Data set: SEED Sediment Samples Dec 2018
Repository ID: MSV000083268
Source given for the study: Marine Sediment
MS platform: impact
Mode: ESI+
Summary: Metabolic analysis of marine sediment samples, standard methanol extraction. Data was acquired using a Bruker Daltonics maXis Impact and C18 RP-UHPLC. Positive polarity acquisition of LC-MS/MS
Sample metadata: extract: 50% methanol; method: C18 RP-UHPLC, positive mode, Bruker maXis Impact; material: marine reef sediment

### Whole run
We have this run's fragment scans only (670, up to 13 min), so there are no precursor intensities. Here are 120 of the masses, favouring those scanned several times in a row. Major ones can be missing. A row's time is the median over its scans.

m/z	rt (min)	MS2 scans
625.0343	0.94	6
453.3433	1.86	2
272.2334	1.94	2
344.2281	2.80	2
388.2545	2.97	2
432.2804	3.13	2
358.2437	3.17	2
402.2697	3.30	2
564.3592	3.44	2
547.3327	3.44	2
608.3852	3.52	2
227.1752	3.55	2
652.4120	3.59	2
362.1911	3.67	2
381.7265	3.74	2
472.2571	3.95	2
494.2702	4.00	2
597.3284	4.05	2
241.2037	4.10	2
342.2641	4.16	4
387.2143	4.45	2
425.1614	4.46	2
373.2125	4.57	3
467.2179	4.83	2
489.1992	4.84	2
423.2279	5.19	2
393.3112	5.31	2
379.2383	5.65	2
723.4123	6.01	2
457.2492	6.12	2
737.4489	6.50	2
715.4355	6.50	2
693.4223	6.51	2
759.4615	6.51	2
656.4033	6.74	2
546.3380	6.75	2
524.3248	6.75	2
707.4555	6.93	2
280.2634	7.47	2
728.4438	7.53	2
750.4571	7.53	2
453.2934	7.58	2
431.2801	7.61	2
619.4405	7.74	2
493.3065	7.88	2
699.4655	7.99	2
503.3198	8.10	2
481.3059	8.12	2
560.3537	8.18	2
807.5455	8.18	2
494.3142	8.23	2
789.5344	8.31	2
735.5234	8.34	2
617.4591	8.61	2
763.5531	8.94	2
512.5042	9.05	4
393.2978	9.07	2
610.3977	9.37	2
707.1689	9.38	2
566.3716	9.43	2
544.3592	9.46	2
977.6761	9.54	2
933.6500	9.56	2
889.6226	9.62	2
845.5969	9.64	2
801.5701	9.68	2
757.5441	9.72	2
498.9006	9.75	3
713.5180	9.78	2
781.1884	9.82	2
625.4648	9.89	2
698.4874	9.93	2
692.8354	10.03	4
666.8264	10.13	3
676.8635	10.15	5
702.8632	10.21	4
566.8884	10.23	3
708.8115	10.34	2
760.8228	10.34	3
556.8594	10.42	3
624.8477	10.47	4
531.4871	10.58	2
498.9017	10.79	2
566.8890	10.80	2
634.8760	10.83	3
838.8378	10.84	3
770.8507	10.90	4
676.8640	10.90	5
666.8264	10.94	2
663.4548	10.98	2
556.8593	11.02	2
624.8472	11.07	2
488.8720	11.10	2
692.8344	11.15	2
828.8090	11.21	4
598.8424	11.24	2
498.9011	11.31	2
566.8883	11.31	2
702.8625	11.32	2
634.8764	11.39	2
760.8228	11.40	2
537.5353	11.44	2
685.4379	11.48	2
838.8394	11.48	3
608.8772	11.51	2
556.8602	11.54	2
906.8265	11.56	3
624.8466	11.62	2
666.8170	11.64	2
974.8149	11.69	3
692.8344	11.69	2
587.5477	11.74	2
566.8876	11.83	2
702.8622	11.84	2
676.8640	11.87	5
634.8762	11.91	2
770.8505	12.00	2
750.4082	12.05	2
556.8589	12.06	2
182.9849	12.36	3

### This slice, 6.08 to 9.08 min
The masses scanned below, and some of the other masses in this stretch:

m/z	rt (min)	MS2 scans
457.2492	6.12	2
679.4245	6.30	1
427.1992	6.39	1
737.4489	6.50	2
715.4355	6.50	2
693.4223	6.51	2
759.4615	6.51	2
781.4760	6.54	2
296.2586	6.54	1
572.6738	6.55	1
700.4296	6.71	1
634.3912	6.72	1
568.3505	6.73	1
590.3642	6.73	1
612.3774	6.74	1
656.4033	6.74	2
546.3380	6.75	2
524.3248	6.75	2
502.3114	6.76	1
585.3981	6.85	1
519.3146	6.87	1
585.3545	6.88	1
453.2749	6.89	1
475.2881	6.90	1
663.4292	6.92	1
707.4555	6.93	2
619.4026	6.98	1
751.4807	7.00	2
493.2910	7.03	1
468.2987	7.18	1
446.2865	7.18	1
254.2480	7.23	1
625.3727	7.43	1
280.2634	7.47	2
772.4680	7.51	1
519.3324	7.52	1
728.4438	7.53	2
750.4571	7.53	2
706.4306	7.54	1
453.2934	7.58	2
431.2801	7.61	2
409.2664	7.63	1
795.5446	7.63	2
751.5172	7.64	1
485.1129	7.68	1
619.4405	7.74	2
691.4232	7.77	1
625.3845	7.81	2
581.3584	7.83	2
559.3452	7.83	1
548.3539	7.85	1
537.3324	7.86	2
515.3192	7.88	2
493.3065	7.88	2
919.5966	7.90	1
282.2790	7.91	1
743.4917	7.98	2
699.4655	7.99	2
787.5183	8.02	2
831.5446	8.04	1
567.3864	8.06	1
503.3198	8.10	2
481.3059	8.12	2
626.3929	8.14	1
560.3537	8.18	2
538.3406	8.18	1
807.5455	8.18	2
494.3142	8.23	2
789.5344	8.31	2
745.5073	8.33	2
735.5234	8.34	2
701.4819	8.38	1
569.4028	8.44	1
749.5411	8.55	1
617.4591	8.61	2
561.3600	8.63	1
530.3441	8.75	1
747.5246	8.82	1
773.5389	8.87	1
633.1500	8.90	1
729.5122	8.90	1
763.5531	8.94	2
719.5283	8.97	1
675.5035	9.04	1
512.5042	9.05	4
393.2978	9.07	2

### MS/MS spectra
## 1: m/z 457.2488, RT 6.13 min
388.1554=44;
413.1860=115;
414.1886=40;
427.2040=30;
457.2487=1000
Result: C29H33N2O3+; most likely C29H32N2O3 as [M+H]+. No structure assigned. This scan alone may not settle the call. Confidence 0.71.
Peaks: 413.1860: C26H25N2O3+; 457.2487: precursor

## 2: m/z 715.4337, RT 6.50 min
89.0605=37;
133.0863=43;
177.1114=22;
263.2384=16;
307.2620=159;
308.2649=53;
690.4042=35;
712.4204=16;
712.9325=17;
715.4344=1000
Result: Low-mass fragments fit 133.0863 C6H13O3+. Often a marker: 133.0863 (polyethylene glycol unit); isomers are possible.

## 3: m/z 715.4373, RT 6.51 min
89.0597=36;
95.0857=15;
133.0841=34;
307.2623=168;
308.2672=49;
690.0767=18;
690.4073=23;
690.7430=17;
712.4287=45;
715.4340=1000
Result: Low-mass fragments fit 95.0857 C7H11+, 89.0597 C4H9O2+. Often a marker: 89.0597 (polyethylene glycol unit); isomers are possible.

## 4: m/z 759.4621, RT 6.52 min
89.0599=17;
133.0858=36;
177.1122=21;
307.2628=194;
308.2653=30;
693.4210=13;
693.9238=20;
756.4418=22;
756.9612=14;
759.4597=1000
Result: Low-mass fragments fit 133.0858 C6H13O3+, 89.0599 C4H9O2+. Often a marker: 133.0858 (polyethylene glycol unit); isomers are possible.

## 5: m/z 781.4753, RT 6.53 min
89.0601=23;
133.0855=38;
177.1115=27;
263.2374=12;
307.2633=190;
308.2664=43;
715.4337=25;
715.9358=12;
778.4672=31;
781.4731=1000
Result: Best ion formula, uncertain: C42H69O13+. This scan alone may not settle the call. Confidence 0.68.
Peaks: 89.0601: C4H9O2+; 133.0855: C6H13O3+; 177.1115: C8H17O4+; 263.2374: C18H31O+; 307.2633: C20H35O2+

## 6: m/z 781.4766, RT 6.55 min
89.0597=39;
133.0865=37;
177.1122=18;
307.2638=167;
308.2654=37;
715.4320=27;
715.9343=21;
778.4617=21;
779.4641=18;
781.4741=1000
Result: Best ion formula, uncertain: C42H69O13+. This scan alone may not settle the call. Confidence 0.67.
Peaks: 89.0597: C4H9O2+; 133.0865: C6H13O3+; 177.1122: C8H17O4+; 307.2638: C20H35O2+; 781.4741: precursor

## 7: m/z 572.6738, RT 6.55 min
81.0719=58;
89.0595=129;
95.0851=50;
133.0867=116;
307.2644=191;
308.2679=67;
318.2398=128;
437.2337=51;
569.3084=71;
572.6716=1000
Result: Low-mass fragments fit 95.0851 C7H11+, 89.0595 C4H9O2+. Often a marker: 89.0595 (polyethylene glycol unit); isomers are possible.

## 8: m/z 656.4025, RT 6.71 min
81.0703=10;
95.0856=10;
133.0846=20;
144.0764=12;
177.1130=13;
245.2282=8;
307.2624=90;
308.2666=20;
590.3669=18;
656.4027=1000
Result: Low-mass fragments fit 144.0764 C5H10N3O2+, 95.0856 C7H11+, 81.0703 C6H9+.

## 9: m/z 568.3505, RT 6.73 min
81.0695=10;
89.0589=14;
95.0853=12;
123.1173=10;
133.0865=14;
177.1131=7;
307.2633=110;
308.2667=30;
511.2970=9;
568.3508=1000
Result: Low-mass fragments fit 123.1173 C9H15+, 95.0853 C7H11+, 81.0695 C6H9+.

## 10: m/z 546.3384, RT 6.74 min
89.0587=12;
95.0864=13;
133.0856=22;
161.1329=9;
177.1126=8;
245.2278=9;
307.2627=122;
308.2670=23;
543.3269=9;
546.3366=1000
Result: Low-mass fragments fit 133.0856 C6H13O3+. Often a marker: 133.0856 (polyethylene glycol unit); isomers are possible.

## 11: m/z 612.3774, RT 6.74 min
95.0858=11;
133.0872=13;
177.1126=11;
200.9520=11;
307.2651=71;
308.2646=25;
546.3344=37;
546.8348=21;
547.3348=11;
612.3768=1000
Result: Low-mass fragments fit 95.0858 C7H11+.

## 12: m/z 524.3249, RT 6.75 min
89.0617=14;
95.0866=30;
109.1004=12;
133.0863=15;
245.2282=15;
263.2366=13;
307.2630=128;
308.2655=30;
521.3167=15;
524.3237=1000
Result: Low-mass fragments fit 133.0863 C6H13O3+.

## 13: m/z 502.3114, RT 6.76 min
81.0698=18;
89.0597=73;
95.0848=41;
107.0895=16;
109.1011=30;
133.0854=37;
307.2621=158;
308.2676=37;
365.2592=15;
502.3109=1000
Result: Low-mass fragments fit 133.0854 C6H13O3+, 109.1011 C8H13+, 95.0848 C7H11+, 89.0597 C4H9O2+, 81.0698 C6H9+. Often a marker: 133.0854 (polyethylene glycol unit), 89.0597 (polyethylene glycol unit); isomers are possible.

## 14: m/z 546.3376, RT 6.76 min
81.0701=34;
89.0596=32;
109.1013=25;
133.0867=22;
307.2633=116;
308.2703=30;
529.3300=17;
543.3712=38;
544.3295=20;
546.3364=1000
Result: Low-mass fragments fit 109.1013 C8H13+, 89.0596 C4H9O2+, 81.0701 C6H9+. Often a marker: 89.0596 (polyethylene glycol unit); isomers are possible.

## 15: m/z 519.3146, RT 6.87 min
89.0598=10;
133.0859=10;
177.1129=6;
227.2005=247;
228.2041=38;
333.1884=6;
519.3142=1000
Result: Formula candidates: C30H47O5S+, score 0.17.

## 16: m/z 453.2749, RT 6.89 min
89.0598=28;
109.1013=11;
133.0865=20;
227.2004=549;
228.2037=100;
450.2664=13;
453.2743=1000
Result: [M+H]+ of C27H36N2O4; best candidate, uncertain: Repaglinide, CCOc1cc(CC(=O)NC(CC(C)C)c2ccccc2N2CCCCC2)ccc1C(=O)O. This scan alone may not settle the call. Confidence 0.56.
Peaks: 227.2004: C14H27O2+; 453.2743: precursor
Possible structures for C27H36N2O4 [M+H]+ (probability): Repaglinide, CCOc1cc(CC(=O)NC(CC(C)C)c2ccccc2N2CCCCC2)ccc1C(=O)O, p=56%; none of these, p=44%

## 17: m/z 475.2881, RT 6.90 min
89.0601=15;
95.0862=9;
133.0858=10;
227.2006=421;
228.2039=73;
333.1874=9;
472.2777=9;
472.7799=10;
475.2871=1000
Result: Formula candidates: C28H43O4S+, score 0.19.

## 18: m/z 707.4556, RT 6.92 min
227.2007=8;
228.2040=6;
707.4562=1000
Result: Likely CCCCCCCCCCCC(=O)OCCOCCOCCOCCOCCOCCOCCOCCOCCOCCOCCO or a close isomer (C34H68O13, [M+Na]+). Confidence 0.70.
Peaks: 227.2007: C14H27O2+; 707.4562: precursor

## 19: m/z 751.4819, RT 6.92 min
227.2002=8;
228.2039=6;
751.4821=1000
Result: Tentatively CCCCCCCCCCCC(=O)OCCOCCOCCOCCOCCOCCOCCOCCOCCOCCOCCOCCO or a related isomer (C36H72O14, [M+Na]+). Confidence 0.58.
Peaks: 227.2002: C14H27O2+; 751.4821: precursor

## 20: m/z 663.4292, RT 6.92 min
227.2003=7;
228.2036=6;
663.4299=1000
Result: Likely CCCCCCCCCCCC(=O)OCCOCCOCCOCCOCCOCCOCCOCCOCCOCCO or a close isomer (C32H64O12, [M+Na]+). Confidence 0.75.
Peaks: 227.2003: C14H27O2+; 663.4299: precursor

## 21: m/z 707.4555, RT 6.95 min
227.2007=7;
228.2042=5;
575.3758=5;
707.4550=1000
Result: Best ion formula, uncertain: C34H68NaO13+. Confidence 0.55.
Peaks: 227.2007: C14H27O2+; 575.3758: C28H56NaO10+; 707.4550: precursor
Possible structures for C34H68O13 [M+Na]+ (probability): CCCCCCCCCCCC(=O)OCCOCCOCCOCCOCCOCCOCCOCCOCCOCCOCCO, p=37%; none of these, p=63%

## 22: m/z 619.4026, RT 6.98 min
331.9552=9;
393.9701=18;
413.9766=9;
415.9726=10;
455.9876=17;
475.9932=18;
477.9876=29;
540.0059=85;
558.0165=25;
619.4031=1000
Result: Best ion formula, uncertain: C30H60NaO11+.

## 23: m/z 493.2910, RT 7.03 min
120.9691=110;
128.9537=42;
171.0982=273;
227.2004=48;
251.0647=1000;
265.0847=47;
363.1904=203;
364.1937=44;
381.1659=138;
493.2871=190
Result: C22H47NaO8P+; most likely C22H47O8P as [M+Na]+. No structure assigned. Confidence 0.82.
Peaks: 120.9691: C2H2O4P+; 171.0982: C7H16NaO3+; 227.2004: C14H27O2+; 251.0647: C7H17NaO6P+; 363.1904: C15H33NaO6P+; 493.2871: precursor

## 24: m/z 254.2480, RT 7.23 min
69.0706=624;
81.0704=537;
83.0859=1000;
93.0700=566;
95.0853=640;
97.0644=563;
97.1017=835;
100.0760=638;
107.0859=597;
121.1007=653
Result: C16H32NO+; most likely C16H31NO as [M+H]+. No structure assigned. Confidence 0.73. Class: Fatty Acyls.
Peaks: 69.0706: C5H9+; 81.0704: C6H9+; 83.0859: C6H11+; 93.0700: C7H9+; 95.0853: C7H11+; 97.0644: C6H9O+; 97.1017: C7H13+; 100.0760: C5H10NO+; 107.0859: C8H11+; 121.1007: C9H13+

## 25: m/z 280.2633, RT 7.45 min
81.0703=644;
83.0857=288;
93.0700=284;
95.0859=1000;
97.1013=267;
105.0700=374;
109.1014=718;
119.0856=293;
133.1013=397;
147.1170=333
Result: Tentatively the lipid FA 18:2 amide (C18H33NO, [M+H]+). Confidence 0.56.
Peaks: 81.0703: C6H9+; 83.0857: C6H11+; 93.0700: C7H9+; 95.0859: C7H11+; 97.1013: C7H13+; 105.0700: C8H9+; 109.1014: C8H13+; 119.0856: C9H11+; 133.1013: C10H13+; 147.1170: C11H15+

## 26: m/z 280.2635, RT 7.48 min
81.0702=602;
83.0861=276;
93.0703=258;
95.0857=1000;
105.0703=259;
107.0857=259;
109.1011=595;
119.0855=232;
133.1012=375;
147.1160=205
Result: Tentatively the lipid FA 18:2 amide (C18H33NO, [M+H]+). Confidence 0.56.
Peaks: 81.0702: C6H9+; 83.0861: C6H11+; 93.0703: C7H9+; 95.0857: C7H11+; 105.0703: C8H9+; 107.0857: C8H11+; 109.1011: C8H13+; 119.0855: C9H11+; 133.1012: C10H13+; 147.1160: C11H15+

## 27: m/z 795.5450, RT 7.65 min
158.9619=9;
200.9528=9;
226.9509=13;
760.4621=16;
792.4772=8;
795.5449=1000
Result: Best ion formula, uncertain: C39H80NaO14+. Another ion of the same compound would help confirm this.

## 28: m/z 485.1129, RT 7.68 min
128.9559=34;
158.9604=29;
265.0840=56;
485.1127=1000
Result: Best ion formula, uncertain: C23H21F3N2NaO3S+. Another ion of the same compound would help confirm this.

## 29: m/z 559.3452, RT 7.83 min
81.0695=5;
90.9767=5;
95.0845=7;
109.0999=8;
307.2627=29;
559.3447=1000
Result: Best ion formula, uncertain: C33H51O5S+. Confidence 0.62.
Peaks: 81.0695: C6H9+; 95.0845: C7H11+; 307.2627: C20H35O2+; 559.3447: precursor

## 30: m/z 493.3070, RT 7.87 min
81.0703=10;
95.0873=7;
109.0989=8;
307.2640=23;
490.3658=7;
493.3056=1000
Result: Best ion formula, uncertain: C30H41N2O4+. This scan alone may not settle the call.

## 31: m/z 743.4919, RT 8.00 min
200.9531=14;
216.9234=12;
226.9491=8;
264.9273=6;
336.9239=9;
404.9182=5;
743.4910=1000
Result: Composition C38H72NaO12+; not identified further. Another ion of the same compound would help confirm this.

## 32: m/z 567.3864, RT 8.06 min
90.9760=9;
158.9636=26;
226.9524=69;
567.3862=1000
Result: Best ion formula, uncertain: C30H56NaO8+. This scan alone may not settle the call.

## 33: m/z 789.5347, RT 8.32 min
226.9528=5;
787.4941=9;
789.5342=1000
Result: Best ion formula, uncertain: C40H78NaO13+. Another ion of the same compound would help confirm this.

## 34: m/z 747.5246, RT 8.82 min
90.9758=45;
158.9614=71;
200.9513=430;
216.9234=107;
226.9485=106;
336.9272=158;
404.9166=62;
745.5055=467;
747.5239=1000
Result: Best ion formula, uncertain: C38H76NaO12+. This scan alone may not settle the call.

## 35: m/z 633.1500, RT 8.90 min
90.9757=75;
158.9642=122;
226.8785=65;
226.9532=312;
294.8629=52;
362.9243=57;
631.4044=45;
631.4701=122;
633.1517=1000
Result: Best ion formula, uncertain: C33H31Cl2N4O3S+. This scan alone may not settle the call. Confidence 0.69.
Possible structures for C33H30Cl2N4O3S [M+H]+ (probability): Cc1cc(C)c(C2C(C#N)=C(N)N(c3ccc(Cl)c([N+](=O)[O-])c3)C3=C2C(=O)CC(C)(C)C3)cc1CSc1ccc(Cl)cc1, p=8%; Cc1cc(CSc2ccc(Cl)cc2)c(C)c(C2C(C#N)=C(N)N(c3cc([N+](=O)[O-])ccc3Cl)C3=C2C(=O)CC(C)(C)C3)c1, p=4%; Cc1cc(C)c(C2C(C#N)=C(N)N(c3cc([N+](=O)[O-])ccc3Cl)C3=C2C(=O)CC(C)(C)C3)cc1CSc1ccc(Cl)cc1, p=4%; Cc1cc(C)c(C2C(C#N)=C(N)N(c3ccc(Cl)cc3[N+](=O)[O-])C3=C2C(=O)CC(C)(C)C3)cc1CSc1ccc(Cl)cc1, p=3%; Cc1cc(CSc2ccc(Cl)cc2)c(C)c(C2C(C#N)=C(N)N(c3ccc(Cl)c([N+](=O)[O-])c3)C3=C2C(=O)CC(C)(C)C3)c1, p=3%; none of these, p=78%

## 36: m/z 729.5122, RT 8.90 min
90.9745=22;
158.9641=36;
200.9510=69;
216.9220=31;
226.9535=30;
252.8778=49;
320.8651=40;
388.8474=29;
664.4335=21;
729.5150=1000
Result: Best ion formula, uncertain: C38H74NaO11+. Another ion of the same compound would help confirm this.

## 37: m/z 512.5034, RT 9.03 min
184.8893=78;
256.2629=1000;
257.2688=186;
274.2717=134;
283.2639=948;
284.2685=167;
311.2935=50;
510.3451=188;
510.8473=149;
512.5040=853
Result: Composition C32H66NO3+; not identified further. This scan alone may not settle the call.

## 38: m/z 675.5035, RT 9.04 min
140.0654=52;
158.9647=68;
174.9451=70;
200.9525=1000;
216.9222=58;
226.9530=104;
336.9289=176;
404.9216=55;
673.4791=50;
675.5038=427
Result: Likely inorganic or metal-containing ion. Confidence 0.80.

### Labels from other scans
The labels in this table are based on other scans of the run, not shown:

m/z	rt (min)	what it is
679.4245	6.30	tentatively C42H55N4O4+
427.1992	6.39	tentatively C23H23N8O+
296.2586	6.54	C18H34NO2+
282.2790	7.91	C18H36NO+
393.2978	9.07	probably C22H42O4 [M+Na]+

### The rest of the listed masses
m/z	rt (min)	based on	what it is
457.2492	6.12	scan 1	probably C29H32N2O3 [M+H]+
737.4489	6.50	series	probably an ethoxylated polymer, one of a series with steps of C2H4O
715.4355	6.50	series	probably an ethoxylated polymer, one of a series with steps of C2H4O
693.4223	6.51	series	probably an ethoxylated polymer, one of a series with steps of C2H4O
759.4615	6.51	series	probably an ethoxylated polymer, one of a series with steps of C2H4O
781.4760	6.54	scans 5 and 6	tentatively C42H69O13+, in a PEG-type series, so probably a contaminant
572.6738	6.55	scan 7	unknown
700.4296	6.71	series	probably an ethoxylated polymer, one of a series with steps of C2H4O
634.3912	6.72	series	probably an ethoxylated polymer, one of a series with steps of C2H4O
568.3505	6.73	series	probably an ethoxylated polymer, one of a series with steps of C2H4O
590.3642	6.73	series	probably an ethoxylated polymer, one of a series with steps of C2H4O
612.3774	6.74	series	probably an ethoxylated polymer, one of a series with steps of C2H4O
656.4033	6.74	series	probably an ethoxylated polymer, one of a series with steps of C2H4O
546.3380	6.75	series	probably an ethoxylated polymer, one of a series with steps of C2H4O
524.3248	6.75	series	probably an ethoxylated polymer, one of a series with steps of C2H4O
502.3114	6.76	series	probably an ethoxylated polymer, one of a series with steps of C2H4O
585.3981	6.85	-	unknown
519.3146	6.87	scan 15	unknown
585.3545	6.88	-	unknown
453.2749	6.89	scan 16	tentatively Repaglinide, C27H36N2O4 [M+H]+
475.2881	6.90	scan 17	unknown
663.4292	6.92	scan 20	likely CCCCCCCCCCCC(=O)OCCOCCOCCOCCOCCOCCOCCOCCOCCOCCO or an isomer, C32H64O12 [M+Na]+, usually a lab contaminant
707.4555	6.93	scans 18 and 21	likely CCCCCCCCCCCC(=O)OCCOCCOCCOCCOCCOCCOCCOCCOCCOCCOCCO or an isomer, C34H68O13 [M+Na]+, usually a lab contaminant
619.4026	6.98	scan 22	tentatively C30H60NaO11+, in a PEG-type series, so probably a contaminant
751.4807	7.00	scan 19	tentatively CCCCCCCCCCCC(=O)OCCOCCOCCOCCOCCOCCOCCOCCOCCOCCOCCOCCO or an isomer, C36H72O14 [M+Na]+, usually a lab contaminant
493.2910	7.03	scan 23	probably C22H47O8P [M+Na]+
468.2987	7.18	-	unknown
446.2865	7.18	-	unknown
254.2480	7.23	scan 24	probably C16H31NO [M+H]+
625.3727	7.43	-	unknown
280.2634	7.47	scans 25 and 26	tentatively FA 18:2 amide, C18H33NO [M+H]+
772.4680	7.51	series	probably an ethoxylated polymer, one of a series with steps of C2H4O
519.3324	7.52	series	probably an ethoxylated polymer, one of a series with steps of C2H4O
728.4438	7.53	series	probably an ethoxylated polymer, one of a series with steps of C2H4O
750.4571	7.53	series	probably an ethoxylated polymer, one of a series with steps of C2H4O
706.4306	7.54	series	probably an ethoxylated polymer, one of a series with steps of C2H4O
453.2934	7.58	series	probably an ethoxylated polymer, one of a series with steps of C2H4O
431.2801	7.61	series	probably an ethoxylated polymer, one of a series with steps of C2H4O
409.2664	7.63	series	probably an ethoxylated polymer, one of a series with steps of C2H4O
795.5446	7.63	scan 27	tentatively C39H80NaO14+
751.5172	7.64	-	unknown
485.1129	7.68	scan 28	tentatively C23H21F3N2NaO3S+
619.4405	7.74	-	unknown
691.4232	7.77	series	probably an ethoxylated polymer, one of a series with steps of C2H4O
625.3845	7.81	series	probably an ethoxylated polymer, one of a series with steps of C2H4O
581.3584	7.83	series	probably an ethoxylated polymer, one of a series with steps of C2H4O
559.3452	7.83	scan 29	tentatively C33H51O5S+, in a PEG-type series, so probably a contaminant
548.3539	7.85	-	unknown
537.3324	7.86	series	probably an ethoxylated polymer, one of a series with steps of C2H4O
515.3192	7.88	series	probably an ethoxylated polymer, one of a series with steps of C2H4O
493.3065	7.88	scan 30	tentatively C30H41N2O4+
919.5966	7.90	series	probably an ethoxylated polymer, one of a series with steps of C2H4O
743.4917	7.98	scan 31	probably C38H72NaO12+, in a PEG-type series, so probably a contaminant
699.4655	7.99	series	probably an ethoxylated polymer, one of a series with steps of C2H4O
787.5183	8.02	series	probably an ethoxylated polymer, one of a series with steps of C2H4O
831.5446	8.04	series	probably an ethoxylated polymer, one of a series with steps of C2H4O
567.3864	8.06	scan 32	tentatively C30H56NaO8+
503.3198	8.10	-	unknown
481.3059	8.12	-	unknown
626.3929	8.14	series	probably an ethoxylated polymer, one of a series with steps of C2H4O
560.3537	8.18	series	probably an ethoxylated polymer, one of a series with steps of C2H4O
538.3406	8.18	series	probably an ethoxylated polymer, one of a series with steps of C2H4O
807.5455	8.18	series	probably an ethoxylated polymer, one of a series with steps of C2H4O
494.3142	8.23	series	probably an ethoxylated polymer, one of a series with steps of C2H4O
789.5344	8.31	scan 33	tentatively C40H78NaO13+, in a PEG-type series, so probably a contaminant
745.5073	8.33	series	probably an ethoxylated polymer, one of a series with steps of C2H4O
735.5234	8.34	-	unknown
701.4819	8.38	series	probably an ethoxylated polymer, one of a series with steps of C2H4O
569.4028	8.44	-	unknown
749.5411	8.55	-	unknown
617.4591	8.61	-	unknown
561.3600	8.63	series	probably an ethoxylated polymer, one of a series with steps of C2H4O
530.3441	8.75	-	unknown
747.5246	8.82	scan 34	tentatively C38H76NaO12+
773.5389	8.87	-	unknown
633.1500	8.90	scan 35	tentatively C33H31Cl2N4O3S+
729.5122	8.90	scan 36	tentatively C38H74NaO11+
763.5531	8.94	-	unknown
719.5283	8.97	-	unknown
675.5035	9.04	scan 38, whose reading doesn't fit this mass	unknown
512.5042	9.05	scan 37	probably C32H66NO3+